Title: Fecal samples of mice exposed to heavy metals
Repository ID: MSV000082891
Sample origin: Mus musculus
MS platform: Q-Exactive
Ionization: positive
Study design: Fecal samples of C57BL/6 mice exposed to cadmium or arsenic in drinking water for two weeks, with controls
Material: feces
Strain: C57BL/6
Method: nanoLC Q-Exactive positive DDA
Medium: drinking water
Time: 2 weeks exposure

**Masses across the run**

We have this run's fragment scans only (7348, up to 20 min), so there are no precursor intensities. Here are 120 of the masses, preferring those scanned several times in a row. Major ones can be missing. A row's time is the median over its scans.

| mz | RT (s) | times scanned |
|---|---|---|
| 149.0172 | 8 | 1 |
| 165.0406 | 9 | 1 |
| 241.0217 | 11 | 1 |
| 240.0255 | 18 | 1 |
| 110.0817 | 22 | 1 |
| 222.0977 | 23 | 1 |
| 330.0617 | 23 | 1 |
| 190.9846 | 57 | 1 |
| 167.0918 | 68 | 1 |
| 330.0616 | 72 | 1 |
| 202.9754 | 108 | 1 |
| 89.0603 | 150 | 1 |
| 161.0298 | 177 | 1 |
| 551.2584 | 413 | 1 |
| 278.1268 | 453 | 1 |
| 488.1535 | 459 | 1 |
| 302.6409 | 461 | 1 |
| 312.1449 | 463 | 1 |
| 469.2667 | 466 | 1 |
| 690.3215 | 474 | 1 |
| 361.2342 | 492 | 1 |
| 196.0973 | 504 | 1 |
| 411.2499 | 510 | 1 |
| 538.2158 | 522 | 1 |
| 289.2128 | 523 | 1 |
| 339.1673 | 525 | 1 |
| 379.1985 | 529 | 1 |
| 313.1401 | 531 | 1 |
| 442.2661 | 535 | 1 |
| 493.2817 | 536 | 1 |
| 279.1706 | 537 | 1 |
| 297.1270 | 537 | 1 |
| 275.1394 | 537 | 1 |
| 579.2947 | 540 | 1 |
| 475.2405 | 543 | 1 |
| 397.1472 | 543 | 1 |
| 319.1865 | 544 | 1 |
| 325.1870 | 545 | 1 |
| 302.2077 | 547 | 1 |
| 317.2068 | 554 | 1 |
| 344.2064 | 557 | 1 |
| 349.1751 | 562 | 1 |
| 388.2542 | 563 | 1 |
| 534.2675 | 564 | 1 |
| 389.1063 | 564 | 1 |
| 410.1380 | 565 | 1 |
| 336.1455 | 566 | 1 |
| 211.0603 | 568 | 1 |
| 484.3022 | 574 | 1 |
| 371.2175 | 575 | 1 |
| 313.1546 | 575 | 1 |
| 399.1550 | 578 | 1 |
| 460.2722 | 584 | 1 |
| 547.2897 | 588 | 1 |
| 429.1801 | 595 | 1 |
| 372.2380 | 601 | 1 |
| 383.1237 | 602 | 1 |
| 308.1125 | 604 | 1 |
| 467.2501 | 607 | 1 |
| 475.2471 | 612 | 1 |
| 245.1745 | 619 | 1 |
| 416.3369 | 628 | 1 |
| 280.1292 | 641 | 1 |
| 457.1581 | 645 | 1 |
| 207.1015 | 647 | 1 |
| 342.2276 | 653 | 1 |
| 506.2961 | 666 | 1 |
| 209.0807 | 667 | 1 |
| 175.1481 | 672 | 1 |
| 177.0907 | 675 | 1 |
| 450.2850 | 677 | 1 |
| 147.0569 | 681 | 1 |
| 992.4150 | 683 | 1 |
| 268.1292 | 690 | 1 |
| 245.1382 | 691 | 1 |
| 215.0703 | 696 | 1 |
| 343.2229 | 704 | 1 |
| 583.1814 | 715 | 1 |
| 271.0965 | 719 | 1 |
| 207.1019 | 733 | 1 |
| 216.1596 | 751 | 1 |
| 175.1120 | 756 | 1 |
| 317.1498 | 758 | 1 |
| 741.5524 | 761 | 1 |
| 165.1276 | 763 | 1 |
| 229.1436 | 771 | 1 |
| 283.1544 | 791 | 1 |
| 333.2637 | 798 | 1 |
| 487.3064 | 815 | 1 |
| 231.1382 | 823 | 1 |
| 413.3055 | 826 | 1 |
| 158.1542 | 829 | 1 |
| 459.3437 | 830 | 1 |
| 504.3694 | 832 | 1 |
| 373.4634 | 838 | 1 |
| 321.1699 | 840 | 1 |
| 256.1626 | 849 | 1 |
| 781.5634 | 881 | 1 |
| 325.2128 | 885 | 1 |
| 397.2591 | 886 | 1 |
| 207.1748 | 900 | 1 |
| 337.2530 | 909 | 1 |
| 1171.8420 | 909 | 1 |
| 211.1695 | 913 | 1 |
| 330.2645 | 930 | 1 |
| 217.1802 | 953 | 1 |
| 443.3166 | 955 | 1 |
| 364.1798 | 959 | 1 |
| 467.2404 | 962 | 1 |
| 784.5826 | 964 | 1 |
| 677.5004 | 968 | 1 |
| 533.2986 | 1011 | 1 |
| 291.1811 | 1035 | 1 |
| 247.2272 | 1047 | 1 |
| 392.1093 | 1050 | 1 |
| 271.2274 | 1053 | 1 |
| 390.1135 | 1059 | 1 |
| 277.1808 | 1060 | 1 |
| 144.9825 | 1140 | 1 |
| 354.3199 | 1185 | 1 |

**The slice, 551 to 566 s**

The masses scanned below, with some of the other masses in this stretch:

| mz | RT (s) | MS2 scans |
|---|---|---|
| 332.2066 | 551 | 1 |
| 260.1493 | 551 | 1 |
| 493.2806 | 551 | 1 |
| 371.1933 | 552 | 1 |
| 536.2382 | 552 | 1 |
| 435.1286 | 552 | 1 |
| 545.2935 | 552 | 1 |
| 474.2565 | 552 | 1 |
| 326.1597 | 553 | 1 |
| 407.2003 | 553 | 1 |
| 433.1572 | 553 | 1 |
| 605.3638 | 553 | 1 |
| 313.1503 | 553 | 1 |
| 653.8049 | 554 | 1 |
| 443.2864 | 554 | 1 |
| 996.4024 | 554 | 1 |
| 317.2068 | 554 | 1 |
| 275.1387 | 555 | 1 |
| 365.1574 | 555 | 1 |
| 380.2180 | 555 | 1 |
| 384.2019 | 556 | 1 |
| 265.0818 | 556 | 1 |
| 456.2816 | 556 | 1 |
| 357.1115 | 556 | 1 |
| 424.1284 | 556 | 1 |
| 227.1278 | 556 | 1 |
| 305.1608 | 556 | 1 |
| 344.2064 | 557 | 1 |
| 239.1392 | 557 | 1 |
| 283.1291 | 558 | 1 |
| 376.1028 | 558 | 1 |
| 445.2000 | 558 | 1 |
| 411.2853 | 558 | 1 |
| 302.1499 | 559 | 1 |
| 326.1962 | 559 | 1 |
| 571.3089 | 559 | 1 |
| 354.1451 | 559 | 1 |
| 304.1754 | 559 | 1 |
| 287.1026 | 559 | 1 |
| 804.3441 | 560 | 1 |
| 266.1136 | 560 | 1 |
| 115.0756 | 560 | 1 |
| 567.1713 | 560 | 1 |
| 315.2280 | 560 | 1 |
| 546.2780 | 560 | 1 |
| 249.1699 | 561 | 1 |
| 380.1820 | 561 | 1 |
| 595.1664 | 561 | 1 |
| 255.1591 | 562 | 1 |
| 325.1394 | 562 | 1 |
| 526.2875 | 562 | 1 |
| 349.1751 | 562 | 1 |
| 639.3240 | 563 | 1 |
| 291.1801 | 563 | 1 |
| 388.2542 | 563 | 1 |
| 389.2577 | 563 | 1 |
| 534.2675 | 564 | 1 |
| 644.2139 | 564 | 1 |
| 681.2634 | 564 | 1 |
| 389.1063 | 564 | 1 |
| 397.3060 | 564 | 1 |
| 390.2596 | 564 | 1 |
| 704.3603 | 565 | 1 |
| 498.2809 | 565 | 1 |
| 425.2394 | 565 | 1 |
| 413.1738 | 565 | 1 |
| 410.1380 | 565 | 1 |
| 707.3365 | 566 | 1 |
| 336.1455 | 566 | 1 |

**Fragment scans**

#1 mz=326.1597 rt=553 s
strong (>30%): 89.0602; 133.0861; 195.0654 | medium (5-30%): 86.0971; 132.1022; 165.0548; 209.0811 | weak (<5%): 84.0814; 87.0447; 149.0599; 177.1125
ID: Ion formula probably C16H24NO6+. This scan alone may not settle the call.
Peak formulas, by exact mass:
209.0811: C11H13O4+ loss of C5H11NO2
195.0654: C10H11O4+ loss of C6H13NO2
165.0548: C9H9O3+ loss of C7H15NO3
133.0861: C6H13O3+ loss of C10H11NO3
132.1022: C6H14NO2+ loss of C10H10O4
89.0602: C4H9O2+
86.0971: C5H12N+
84.0814: C5H10N+

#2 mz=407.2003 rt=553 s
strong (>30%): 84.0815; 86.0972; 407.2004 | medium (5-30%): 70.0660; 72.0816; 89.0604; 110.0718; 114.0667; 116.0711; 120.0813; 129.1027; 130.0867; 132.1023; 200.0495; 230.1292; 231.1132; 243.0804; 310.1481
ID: Fragments with one fitting formula: 120.0813 C8H10N+, 116.0711 C5H10NO2+, 89.0604 C4H9O2+, 86.0972 C5H12N+, 84.0815 C5H10N+, 72.0816 C4H10N+, 70.0660 C4H8N+. Commonly read as 120.0813 (phenylalanine immonium), 89.0604 (polyethylene glycol unit), 86.0972 (leucine or isoleucine immonium), though other structures fit. No confident formula. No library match.

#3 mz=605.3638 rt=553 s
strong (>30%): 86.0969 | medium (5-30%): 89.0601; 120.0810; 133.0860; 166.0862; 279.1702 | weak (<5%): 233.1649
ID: Fragments with one fitting formula: 120.0810 C8H10N+, 89.0601 C4H9O2+, 86.0969 C5H12N+. Commonly read as 86.0969 (leucine or isoleucine immonium), though other structures fit. No confident formula. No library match.

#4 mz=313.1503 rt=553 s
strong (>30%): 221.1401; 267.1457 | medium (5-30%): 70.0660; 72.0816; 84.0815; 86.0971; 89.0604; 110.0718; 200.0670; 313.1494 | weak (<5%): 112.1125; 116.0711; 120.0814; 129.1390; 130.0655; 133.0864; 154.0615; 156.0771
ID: Ion formula probably C13H21N4O5+. Likely class: Carboxylic acids and derivatives.
Peak formulas, by exact mass:
313.1494: C13H21N4O5+ precursor
267.1457: C12H19N4O3+ loss of CH2O2
200.0670: C7H10N3O4+ loss of C6H11NO
154.0615: C6H8N3O2+ loss of C7H13NO3
116.0711: C5H10NO2+ loss of C8H11N3O3
110.0718: C5H8N3+
89.0604: C4H9O2+
86.0971: C5H12N+
84.0815: C5H10N+
72.0816: C4H10N+
70.0660: C4H8N+

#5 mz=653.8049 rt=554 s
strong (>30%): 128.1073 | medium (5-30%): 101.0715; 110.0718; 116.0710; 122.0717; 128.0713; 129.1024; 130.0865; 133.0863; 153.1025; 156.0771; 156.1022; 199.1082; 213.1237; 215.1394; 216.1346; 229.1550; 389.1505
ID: Fragments with one fitting formula: 156.0771 C6H10N3O2+, 128.0713 C6H10NO2+, 122.0717 C6H8N3+, 116.0710 C5H10NO2+, 101.0715 C4H9N2O+. No confident formula. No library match.

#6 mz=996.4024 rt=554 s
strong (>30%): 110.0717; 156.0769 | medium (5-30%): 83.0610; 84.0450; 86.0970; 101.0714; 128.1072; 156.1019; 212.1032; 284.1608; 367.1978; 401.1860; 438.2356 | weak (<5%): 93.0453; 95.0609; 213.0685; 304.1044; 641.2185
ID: Fragments with one fitting formula: 156.0769 C6H10N3O2+, 110.0717 C5H8N3+, 101.0714 C4H9N2O+, 86.0970 C5H12N+, 84.0450 C4H6NO+, 83.0610 C4H7N2+. Commonly read as 110.0717 (histidine immonium), though other structures fit. No confident formula. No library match.

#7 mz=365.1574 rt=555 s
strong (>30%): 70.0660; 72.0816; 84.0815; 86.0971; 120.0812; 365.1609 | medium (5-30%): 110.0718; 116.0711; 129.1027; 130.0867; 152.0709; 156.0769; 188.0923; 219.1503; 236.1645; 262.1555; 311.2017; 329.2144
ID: Fragments with one fitting formula: 156.0769 C6H10N3O2+, 120.0812 C8H10N+, 116.0711 C5H10NO2+, 86.0971 C5H12N+, 84.0815 C5H10N+, 72.0816 C4H10N+, 70.0660 C4H8N+. Commonly read as 120.0812 (phenylalanine immonium), 86.0971 (leucine or isoleucine immonium), 84.0815 (lysine or pipecolate immonium), though other structures fit. Ranked ion formulas (unconfirmed): C15H21N6O5+ 0.21. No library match.

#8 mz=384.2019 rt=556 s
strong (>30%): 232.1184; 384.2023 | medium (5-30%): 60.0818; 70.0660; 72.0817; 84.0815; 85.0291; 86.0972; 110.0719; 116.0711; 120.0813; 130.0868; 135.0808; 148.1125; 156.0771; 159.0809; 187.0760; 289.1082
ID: Likely formula C19H29NO7 ([M+H]+, ion C19H30NO7+). Likely class: Fatty Acyls.
Peak formulas, by exact mass:
384.2023: C19H30NO7+ precursor
289.1082: C16H17O5+
232.1184: C10H18NO5+ loss of C9H12O2
187.0760: C12H11O2+
159.0809: C11H11O+
148.1125: C10H14N+
135.0808: C9H11O+
130.0868: C6H12NO2+
120.0813: C8H10N+
116.0711: C5H10NO2+
86.0972: C5H12N+
85.0291: C4H5O2+
84.0815: C5H10N+
72.0817: C4H10N+
70.0660: C4H8N+
60.0818: C3H10N+

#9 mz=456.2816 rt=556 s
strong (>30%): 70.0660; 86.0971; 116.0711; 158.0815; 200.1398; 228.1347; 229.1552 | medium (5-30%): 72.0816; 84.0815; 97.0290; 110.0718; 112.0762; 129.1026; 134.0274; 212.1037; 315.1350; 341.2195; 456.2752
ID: Likely formula C21H37N5O6 ([M+H]+, ion C21H38N5O6+).
Peak formulas, by exact mass:
341.2195: C16H29N4O4+ loss of C5H9NO2
229.1552: C11H21N2O3+
228.1347: C10H18N3O3+
212.1037: C9H14N3O3+
200.1398: C9H18N3O2+
158.0815: C7H12NO3+
129.1026: C6H13N2O+
116.0711: C5H10NO2+
112.0762: C6H10NO+
110.0718: C5H8N3+
97.0290: C5H5O2+
86.0971: C5H12N+
84.0815: C5H10N+
72.0816: C4H10N+
70.0660: C4H8N+

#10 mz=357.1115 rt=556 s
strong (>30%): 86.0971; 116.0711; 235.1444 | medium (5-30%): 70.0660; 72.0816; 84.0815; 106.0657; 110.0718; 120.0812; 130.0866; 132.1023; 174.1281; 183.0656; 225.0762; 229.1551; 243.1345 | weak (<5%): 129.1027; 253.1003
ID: Ranked ion formulas (unconfirmed): C15H21N2O6S+ 0.63. Top candidate: [M+H]+ of C15H20N2O6S. Under C15H21N2O6S+: peaks explained: 253.1003 C12H17N2O2S+, 243.1345 C11H19N2O4+, 235.1444 C13H19N2O2+, 225.0762 C11H13O5+, 183.0656 C9H11O4+, 174.1281 C12H16N+, 132.1023 C6H14NO2+, 130.0866 C6H12NO2+, 129.1027 C6H13N2O+, 120.0812 C8H10N+, 116.0711 C5H10NO2+, 106.0657 C7H8N+, 86.0971 C5H12N+, 84.0815 C5H10N+, 72.0816 C4H10N+, 70.0660 C4H8N+. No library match.

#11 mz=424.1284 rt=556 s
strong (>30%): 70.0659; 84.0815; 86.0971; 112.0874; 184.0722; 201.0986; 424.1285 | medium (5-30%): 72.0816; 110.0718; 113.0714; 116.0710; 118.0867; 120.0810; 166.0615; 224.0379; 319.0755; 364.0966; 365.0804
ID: Fragments with one fitting formula: 120.0810 C8H10N+, 118.0867 C5H12NO2+, 116.0710 C5H10NO2+, 113.0714 C5H9N2O+, 86.0971 C5H12N+, 84.0815 C5H10N+, 72.0816 C4H10N+, 70.0659 C4H8N+. Commonly read as 84.0815 (lysine or pipecolate immonium), 70.0659 (proline immonium), though other structures fit. Ranked ion formulas (unconfirmed): C17H22N5O6S+ 0.13. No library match.

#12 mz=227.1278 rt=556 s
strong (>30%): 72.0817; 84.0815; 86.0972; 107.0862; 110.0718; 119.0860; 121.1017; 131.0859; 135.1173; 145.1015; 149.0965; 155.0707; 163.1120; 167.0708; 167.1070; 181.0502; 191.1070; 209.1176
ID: Mass differences fit H2O to 209.1176, 2 H2O to 191.1070, C2H4O2 to 167.1070, CH2O2 + H2O to 163.1120. Fragments with one fitting formula: 135.1173 C10H15+, 121.1017 C9H13+, 119.0860 C9H11+, 107.0862 C8H11+, 86.0972 C5H12N+, 84.0815 C5H10N+, 72.0817 C4H10N+. Commonly read as 86.0972 (leucine or isoleucine immonium), 84.0815 (lysine or pipecolate immonium), though other structures fit. No confident formula. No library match.

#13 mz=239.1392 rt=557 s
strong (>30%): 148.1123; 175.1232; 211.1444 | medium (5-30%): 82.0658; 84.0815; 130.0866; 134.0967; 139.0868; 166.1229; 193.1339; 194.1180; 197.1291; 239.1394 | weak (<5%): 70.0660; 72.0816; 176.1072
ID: Ion formula probably C12H19N2O3+. Likely class: Carboxylic acids and derivatives.
Peak formulas, by exact mass:
239.1394: C12H19N2O3+ precursor
211.1444: C11H19N2O2+ loss of CO
197.1291: C10H17N2O2+ loss of C2H2O
194.1180: C11H16NO2+ loss of CH3NO
193.1339: C11H17N2O+ loss of CH2O2
175.1232: C11H15N2+ loss of CH2O2 + H2O
166.1229: C10H16NO+ loss of C2H3NO2
148.1123: C10H14N+ loss of C2H5NO3
139.0868: C7H11N2O+ loss of C5H8O2
134.0967: C9H12N+ loss of C3H7NO3
130.0866: C6H12NO2+ loss of C6H7NO
84.0815: C5H10N+ loss of C7H9NO3
82.0658: C5H8N+ loss of C7H11NO3
Ranked candidates for C12H18N2O3 [M+H]+:
0.19 2-amino-6-(2-formyl-5-methylpyrrol-1-yl)hexanoic acid, Cc1ccc(C=O)n1CCCCC(N)C(=O)O (in silico)
0.81 other

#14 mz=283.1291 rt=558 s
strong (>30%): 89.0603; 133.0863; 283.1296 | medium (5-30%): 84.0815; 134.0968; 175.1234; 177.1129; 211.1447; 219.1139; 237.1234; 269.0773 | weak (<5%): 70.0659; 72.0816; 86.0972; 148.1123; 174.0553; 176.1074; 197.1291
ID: Likely formula C13H18N2O5 ([M+H]+, ion C13H19N2O5+).
Peak formulas, by exact mass:
283.1296: C13H19N2O5+ precursor
237.1234: C12H17N2O3+ loss of CH2O2
219.1139: C12H15N2O2+ loss of CH2O2 + H2O
211.1447: C11H19N2O2+ loss of C2O3
176.1074: C11H14NO+ loss of C2H5NO4
175.1234: C11H15N2+ loss of C2H4O5
174.0553: C10H8NO2+
134.0968: C9H12N+ loss of C4H7NO5
133.0863: C6H13O3+ loss of C7H6N2O2
89.0603: C4H9O2+ loss of C9H10N2O3
84.0815: C5H10N+ loss of C8H9NO5

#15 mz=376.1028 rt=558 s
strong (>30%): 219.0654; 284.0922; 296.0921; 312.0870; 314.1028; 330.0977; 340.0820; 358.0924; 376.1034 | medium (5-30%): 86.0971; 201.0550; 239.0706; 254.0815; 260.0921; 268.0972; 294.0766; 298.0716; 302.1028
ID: The ion is C18H18NO8+.
Peak formulas, by exact mass:
376.1034: C18H18NO8+ precursor
358.0924: C18H16NO7+ loss of H2O
340.0820: C18H14NO6+ loss of 2 H2O
330.0977: C17H16NO6+ loss of CH2O2
314.1028: C17H16NO5+ loss of CH2O3
312.0870: C17H14NO5+ loss of CH2O2 + H2O
302.1028: C16H16NO5+ loss of C2H2O3
298.0716: C16H12NO5+ loss of C2H6O3
296.0921: C17H14NO4+ loss of CH4O4
294.0766: C17H12NO4+
284.0922: C16H14NO4+ loss of C2H4O4
268.0972: C16H14NO3+ loss of C2H4O5
260.0921: C14H14NO4+ loss of C4H4O4
254.0815: C15H12NO3+ loss of C3H6O5
239.0706: C15H11O3+ loss of C3H7NO5
219.0654: C12H11O4+ loss of C6H7NO4
201.0550: C12H9O3+ loss of C6H9NO5

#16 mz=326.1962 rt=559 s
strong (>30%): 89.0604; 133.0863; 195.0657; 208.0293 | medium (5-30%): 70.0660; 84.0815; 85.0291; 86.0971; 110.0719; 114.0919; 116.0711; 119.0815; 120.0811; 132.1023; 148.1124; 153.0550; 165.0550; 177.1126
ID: The ion is C17H28NO5+. This ion alone may not settle the call.
Peak formulas, by exact mass:
195.0657: C10H11O4+ loss of C7H17NO
165.0550: C9H9O3+ loss of C8H19NO2
153.0550: C8H9O3+ loss of C9H19NO2
148.1124: C10H14N+ loss of C7H14O5
132.1023: C6H14NO2+ loss of C11H14O3
120.0811: C8H10N+
116.0711: C5H10NO2+
114.0919: C6H12NO+
86.0971: C5H12N+
85.0291: C4H5O2+
84.0815: C5H10N+
70.0660: C4H8N+

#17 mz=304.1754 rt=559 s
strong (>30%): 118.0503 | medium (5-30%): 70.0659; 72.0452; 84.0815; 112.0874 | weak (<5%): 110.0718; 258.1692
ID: Ion formula probably C14H26NO6+.
Peak formulas, by exact mass:
118.0503: C4H8NO3+ loss of C10H18O3
84.0815: C5H10N+
72.0452: C3H6NO+
70.0659: C4H8N+
Ranked candidates for C14H25NO6 [M+H]+:
0.23 CC(C)(C)OC(=O)CN(CC(=O)O)CC(=O)OC(C)(C)C
0.77 other

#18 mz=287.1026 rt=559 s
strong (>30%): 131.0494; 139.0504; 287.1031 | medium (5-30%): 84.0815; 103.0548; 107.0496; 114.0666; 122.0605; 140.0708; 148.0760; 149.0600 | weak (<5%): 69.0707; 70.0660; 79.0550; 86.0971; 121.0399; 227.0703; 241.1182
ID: Ion formula probably C15H15N2O4+. This spectrum alone may not be enough to confirm it.
Peak formulas, by exact mass:
287.1031: C15H15N2O4+ precursor
227.0703: C14H11O3+ loss of CH4N2O
149.0600: C9H9O2+ loss of C6H6N2O2
148.0760: C9H10NO+ loss of C6H5NO3
140.0708: C7H10NO2+ loss of C8H5NO2
139.0504: C6H7N2O2+ loss of C9H8O2
131.0494: C9H7O+ loss of C6H8N2O3
122.0605: C7H8NO+ loss of C8H7NO3
121.0399: C6H5N2O+ loss of C9H10O3
107.0496: C7H7O+ loss of C8H8N2O3
103.0548: C8H7+ loss of C7H8N2O4
84.0815: C5H10N+
79.0550: C6H7+
70.0660: C4H8N+
69.0707: C5H9+

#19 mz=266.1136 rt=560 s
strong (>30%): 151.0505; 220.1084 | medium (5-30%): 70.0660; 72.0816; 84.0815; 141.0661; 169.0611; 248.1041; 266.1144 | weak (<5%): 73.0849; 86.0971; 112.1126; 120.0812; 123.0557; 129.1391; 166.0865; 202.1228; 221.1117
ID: Likely formula C12H15N3O4 ([M+H]+, ion C12H16N3O4+). Likely class: Carboxylic acids and derivatives.
Peak formulas, by exact mass:
266.1144: C12H16N3O4+ precursor
248.1041: C12H14N3O3+ loss of H2O
220.1084: C11H14N3O2+ loss of CH2O2
169.0611: C7H9N2O3+ loss of C5H7NO
151.0505: C7H7N2O2+ loss of C5H9NO2
141.0661: C6H9N2O2+ loss of C6H7NO2
84.0815: C5H10N+ loss of C7H6N2O4
72.0816: C4H10N+ loss of C8H6N2O4
70.0660: C4H8N+ loss of C8H8N2O4

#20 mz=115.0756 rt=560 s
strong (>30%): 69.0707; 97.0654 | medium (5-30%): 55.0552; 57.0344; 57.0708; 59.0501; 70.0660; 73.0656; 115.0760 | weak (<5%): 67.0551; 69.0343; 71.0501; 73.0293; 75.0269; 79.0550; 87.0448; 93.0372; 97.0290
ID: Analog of Mevalolactone (CC1(O)CCOC(=O)C1); mass difference -15.9949, -O. Ion C6H11O2+, neutral C6H10O2. Most simply one oxygen fewer (a deoxy form), position undetermined. The formula is firmer than the structure.
Peak formulas, by exact mass:
115.0760: C6H11O2+ precursor
97.0654: C6H9O+ loss of H2O
87.0448: C4H7O2+ loss of C2H4
79.0550: C6H7+ loss of 2 H2O
73.0656: C4H9O+ loss of C2H2O
71.0501: C4H7O+ loss of C2H4O
69.0707: C5H9+ loss of CH2O2
69.0343: C4H5O+ loss of C2H6O
67.0551: C5H7+ loss of CH4O2
59.0501: C3H7O+ loss of C3H4O
57.0708: C4H9+ loss of C2H2O2
55.0552: C4H7+ loss of C2H4O2

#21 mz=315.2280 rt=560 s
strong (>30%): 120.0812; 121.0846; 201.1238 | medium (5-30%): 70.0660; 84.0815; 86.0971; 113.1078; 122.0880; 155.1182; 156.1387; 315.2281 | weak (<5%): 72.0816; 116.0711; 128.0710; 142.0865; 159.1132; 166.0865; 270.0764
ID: Ion formula probably C16H31N2O4+.
Peak formulas, by exact mass:
315.2281: C16H31N2O4+ precursor
201.1238: C9H17N2O3+ loss of C7H14O
156.1387: C9H18NO+ loss of C7H13NO3
155.1182: C8H15N2O+ loss of C8H16O3
142.0865: C7H12NO2+ loss of C9H19NO2
120.0812: C8H10N+
116.0711: C5H10NO2+ loss of C11H21NO2
113.1078: C6H13N2+
86.0971: C5H12N+
84.0815: C5H10N+
70.0660: C4H8N+

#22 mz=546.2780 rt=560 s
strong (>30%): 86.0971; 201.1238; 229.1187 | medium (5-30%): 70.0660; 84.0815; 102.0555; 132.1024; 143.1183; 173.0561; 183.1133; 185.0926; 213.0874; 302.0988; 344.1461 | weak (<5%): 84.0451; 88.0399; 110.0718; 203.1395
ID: Likely formula C23H39N5O10 ([M+H]+, ion C23H40N5O10+).
Peak formulas, by exact mass:
344.1461: C14H22N3O7+
302.0988: C11H16N3O7+
229.1187: C10H17N2O4+
213.0874: C9H13N2O4+
203.1395: C9H19N2O3+
201.1238: C9H17N2O3+
185.0926: C8H13N2O3+
183.1133: C9H15N2O2+
173.0561: C6H9N2O4+
143.1183: C7H15N2O+
132.1024: C6H14NO2+
110.0718: C5H8N3+
102.0555: C4H8NO2+
88.0399: C3H6NO2+
86.0971: C5H12N+
84.0815: C5H10N+
84.0451: C4H6NO+
70.0660: C4H8N+

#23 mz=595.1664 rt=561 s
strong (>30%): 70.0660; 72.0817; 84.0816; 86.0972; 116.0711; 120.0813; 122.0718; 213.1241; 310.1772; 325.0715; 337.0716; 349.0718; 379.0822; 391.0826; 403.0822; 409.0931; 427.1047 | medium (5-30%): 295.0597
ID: Fragments with one fitting formula: 120.0813 C8H10N+, 116.0711 C5H10NO2+, 86.0972 C5H12N+, 84.0816 C5H10N+, 72.0817 C4H10N+, 70.0660 C4H8N+. Commonly read as 120.0813 (phenylalanine immonium), 86.0972 (leucine or isoleucine immonium), 84.0816 (lysine or pipecolate immonium), though other structures fit. No confident formula. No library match.

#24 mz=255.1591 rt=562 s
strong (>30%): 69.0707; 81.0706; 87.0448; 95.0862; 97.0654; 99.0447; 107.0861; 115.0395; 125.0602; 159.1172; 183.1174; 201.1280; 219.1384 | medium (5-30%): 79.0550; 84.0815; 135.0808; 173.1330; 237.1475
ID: Precursor ion composition C14H23O4+; no structure assigned.
Peak formulas, by exact mass:
219.1384: C14H19O2+ loss of 2 H2O
201.1280: C14H17O+ loss of 3 H2O
183.1174: C14H15+
173.1330: C13H17+
159.1172: C12H15+
135.0808: C9H11O+ loss of C5H12O3
125.0602: C7H9O2+ loss of C7H14O2
115.0395: C5H7O3+ loss of C9H16O
107.0861: C8H11+ loss of C6H12O4
99.0447: C5H7O2+ loss of C9H16O2
97.0654: C6H9O+ loss of C8H14O3
95.0862: C7H11+ loss of C7H12O4
87.0448: C4H7O2+ loss of C10H16O2
81.0706: C6H9+ loss of C8H14O4
79.0550: C6H7+ loss of C8H16O4
69.0707: C5H9+ loss of C9H14O4

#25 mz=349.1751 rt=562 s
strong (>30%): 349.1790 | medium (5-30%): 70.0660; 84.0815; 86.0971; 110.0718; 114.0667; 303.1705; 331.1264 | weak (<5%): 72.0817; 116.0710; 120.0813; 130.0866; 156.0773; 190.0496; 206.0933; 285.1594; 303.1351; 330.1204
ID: Ion formula probably C18H25N2O5+. This ion alone may not settle the call.
Peak formulas, by exact mass:
349.1790: C18H25N2O5+ precursor
303.1705: C17H23N2O3+ loss of CH2O2
303.1351: C16H19N2O4+ loss of C2H6O
285.1594: C17H21N2O2+ loss of CH2O2 + H2O
190.0496: C10H8NO3+ loss of C8H17NO2
130.0866: C6H12NO2+
120.0813: C8H10N+
86.0971: C5H12N+
84.0815: C5H10N+
72.0817: C4H10N+
70.0660: C4H8N+

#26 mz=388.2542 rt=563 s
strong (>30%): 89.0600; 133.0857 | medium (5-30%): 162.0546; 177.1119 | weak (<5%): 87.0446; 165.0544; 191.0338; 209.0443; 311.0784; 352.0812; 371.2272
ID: [M+NH4]+ of C16H34O9, probably Octaethylene glycol, OCCOCCOCCOCCOCCOCCOCCOCCO. Likely class: Organooxygen compounds.
Peak formulas, by exact mass:
177.1119: C8H17O4+ (*CCOCCOCCOCCO)
165.0544: C9H9O3+
133.0857: C6H13O3+ (*CCOCCOCCO)
89.0600: C4H9O2+ (*CCOCCO)
Ranked candidates for C16H34O9 [M+NH4]+:
0.85 Octaethylene glycol, OCCOCCOCCOCCOCCOCCOCCOCCO
0.15 other

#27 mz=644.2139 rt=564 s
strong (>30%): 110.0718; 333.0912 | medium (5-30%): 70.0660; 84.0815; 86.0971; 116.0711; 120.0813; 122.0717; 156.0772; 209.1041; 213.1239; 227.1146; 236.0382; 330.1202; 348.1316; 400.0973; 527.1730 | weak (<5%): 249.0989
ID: Fragments with one fitting formula: 156.0772 C6H10N3O2+, 122.0717 C6H8N3+, 120.0813 C8H10N+, 116.0711 C5H10NO2+, 86.0971 C5H12N+, 84.0815 C5H10N+, 70.0660 C4H8N+. No confident formula. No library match.

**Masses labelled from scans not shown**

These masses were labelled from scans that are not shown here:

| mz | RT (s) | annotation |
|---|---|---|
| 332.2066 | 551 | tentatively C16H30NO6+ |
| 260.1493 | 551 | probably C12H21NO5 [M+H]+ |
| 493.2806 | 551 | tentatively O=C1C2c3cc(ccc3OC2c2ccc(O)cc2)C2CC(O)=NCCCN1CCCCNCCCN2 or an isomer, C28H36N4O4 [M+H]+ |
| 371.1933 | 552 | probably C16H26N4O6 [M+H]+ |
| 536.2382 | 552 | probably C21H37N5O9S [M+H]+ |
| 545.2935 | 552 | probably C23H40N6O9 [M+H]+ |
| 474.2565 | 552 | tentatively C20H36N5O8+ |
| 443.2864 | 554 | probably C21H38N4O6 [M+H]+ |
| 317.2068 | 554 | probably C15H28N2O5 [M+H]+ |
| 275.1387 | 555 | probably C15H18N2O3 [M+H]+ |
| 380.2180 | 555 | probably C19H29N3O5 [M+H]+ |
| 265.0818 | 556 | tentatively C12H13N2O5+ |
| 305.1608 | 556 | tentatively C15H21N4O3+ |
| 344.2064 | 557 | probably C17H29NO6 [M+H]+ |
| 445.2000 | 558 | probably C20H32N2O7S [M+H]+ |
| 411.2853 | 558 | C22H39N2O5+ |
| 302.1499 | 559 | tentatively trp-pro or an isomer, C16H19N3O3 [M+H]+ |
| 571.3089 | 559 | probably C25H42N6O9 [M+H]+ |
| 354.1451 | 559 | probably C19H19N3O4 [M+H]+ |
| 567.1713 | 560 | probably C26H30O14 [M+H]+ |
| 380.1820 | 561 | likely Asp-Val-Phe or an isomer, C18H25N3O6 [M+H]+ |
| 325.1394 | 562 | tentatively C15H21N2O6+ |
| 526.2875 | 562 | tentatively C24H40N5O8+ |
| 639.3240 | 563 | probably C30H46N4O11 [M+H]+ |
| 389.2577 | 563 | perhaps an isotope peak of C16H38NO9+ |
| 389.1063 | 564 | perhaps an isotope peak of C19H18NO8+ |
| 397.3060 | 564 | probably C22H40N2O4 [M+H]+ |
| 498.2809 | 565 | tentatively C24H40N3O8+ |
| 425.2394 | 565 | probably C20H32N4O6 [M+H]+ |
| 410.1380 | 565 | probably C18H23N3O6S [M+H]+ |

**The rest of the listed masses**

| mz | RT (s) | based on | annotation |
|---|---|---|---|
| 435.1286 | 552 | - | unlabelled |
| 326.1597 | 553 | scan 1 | tentatively C16H24NO6+ |
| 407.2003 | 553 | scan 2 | unlabelled |
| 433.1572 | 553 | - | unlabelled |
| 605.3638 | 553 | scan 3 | unlabelled |
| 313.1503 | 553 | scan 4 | tentatively C13H21N4O5+ |
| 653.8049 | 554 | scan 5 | unlabelled |
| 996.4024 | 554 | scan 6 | unlabelled |
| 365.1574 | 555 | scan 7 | unlabelled |
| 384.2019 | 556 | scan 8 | probably C19H29NO7 [M+H]+ |
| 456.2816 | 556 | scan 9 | probably C21H37N5O6 [M+H]+ |
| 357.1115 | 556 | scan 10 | unlabelled |
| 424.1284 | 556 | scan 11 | unlabelled |
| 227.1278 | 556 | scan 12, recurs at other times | unlabelled (perhaps background, or a peak's tail) |
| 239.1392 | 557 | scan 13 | tentatively C12H19N2O3+ |
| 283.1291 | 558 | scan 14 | probably C13H18N2O5 [M+H]+ |
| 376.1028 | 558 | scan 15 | C18H18NO8+ |
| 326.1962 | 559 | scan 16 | probably C17H28NO5+ |
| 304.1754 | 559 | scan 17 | tentatively C14H26NO6+ |
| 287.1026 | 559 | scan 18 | tentatively C15H15N2O4+ |
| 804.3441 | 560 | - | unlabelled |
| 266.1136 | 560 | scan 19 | probably C12H15N3O4 [M+H]+ |
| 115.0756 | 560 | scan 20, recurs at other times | C6H11O2+ (perhaps background, or a peak's tail) |
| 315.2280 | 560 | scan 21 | tentatively C16H31N2O4+ |
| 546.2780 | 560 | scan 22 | probably C23H39N5O10 [M+H]+ |
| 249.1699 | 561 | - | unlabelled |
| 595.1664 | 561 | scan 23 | unlabelled |
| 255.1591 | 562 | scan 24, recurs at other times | C14H23O4+ (perhaps background, or a peak's tail) |
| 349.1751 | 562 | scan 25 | tentatively C18H25N2O5+ |
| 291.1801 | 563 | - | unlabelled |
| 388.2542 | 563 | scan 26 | likely Octaethylene glycol, C16H34O9 [M+NH4]+, usually a lab contaminant |
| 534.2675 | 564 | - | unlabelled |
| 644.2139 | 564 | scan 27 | unlabelled |
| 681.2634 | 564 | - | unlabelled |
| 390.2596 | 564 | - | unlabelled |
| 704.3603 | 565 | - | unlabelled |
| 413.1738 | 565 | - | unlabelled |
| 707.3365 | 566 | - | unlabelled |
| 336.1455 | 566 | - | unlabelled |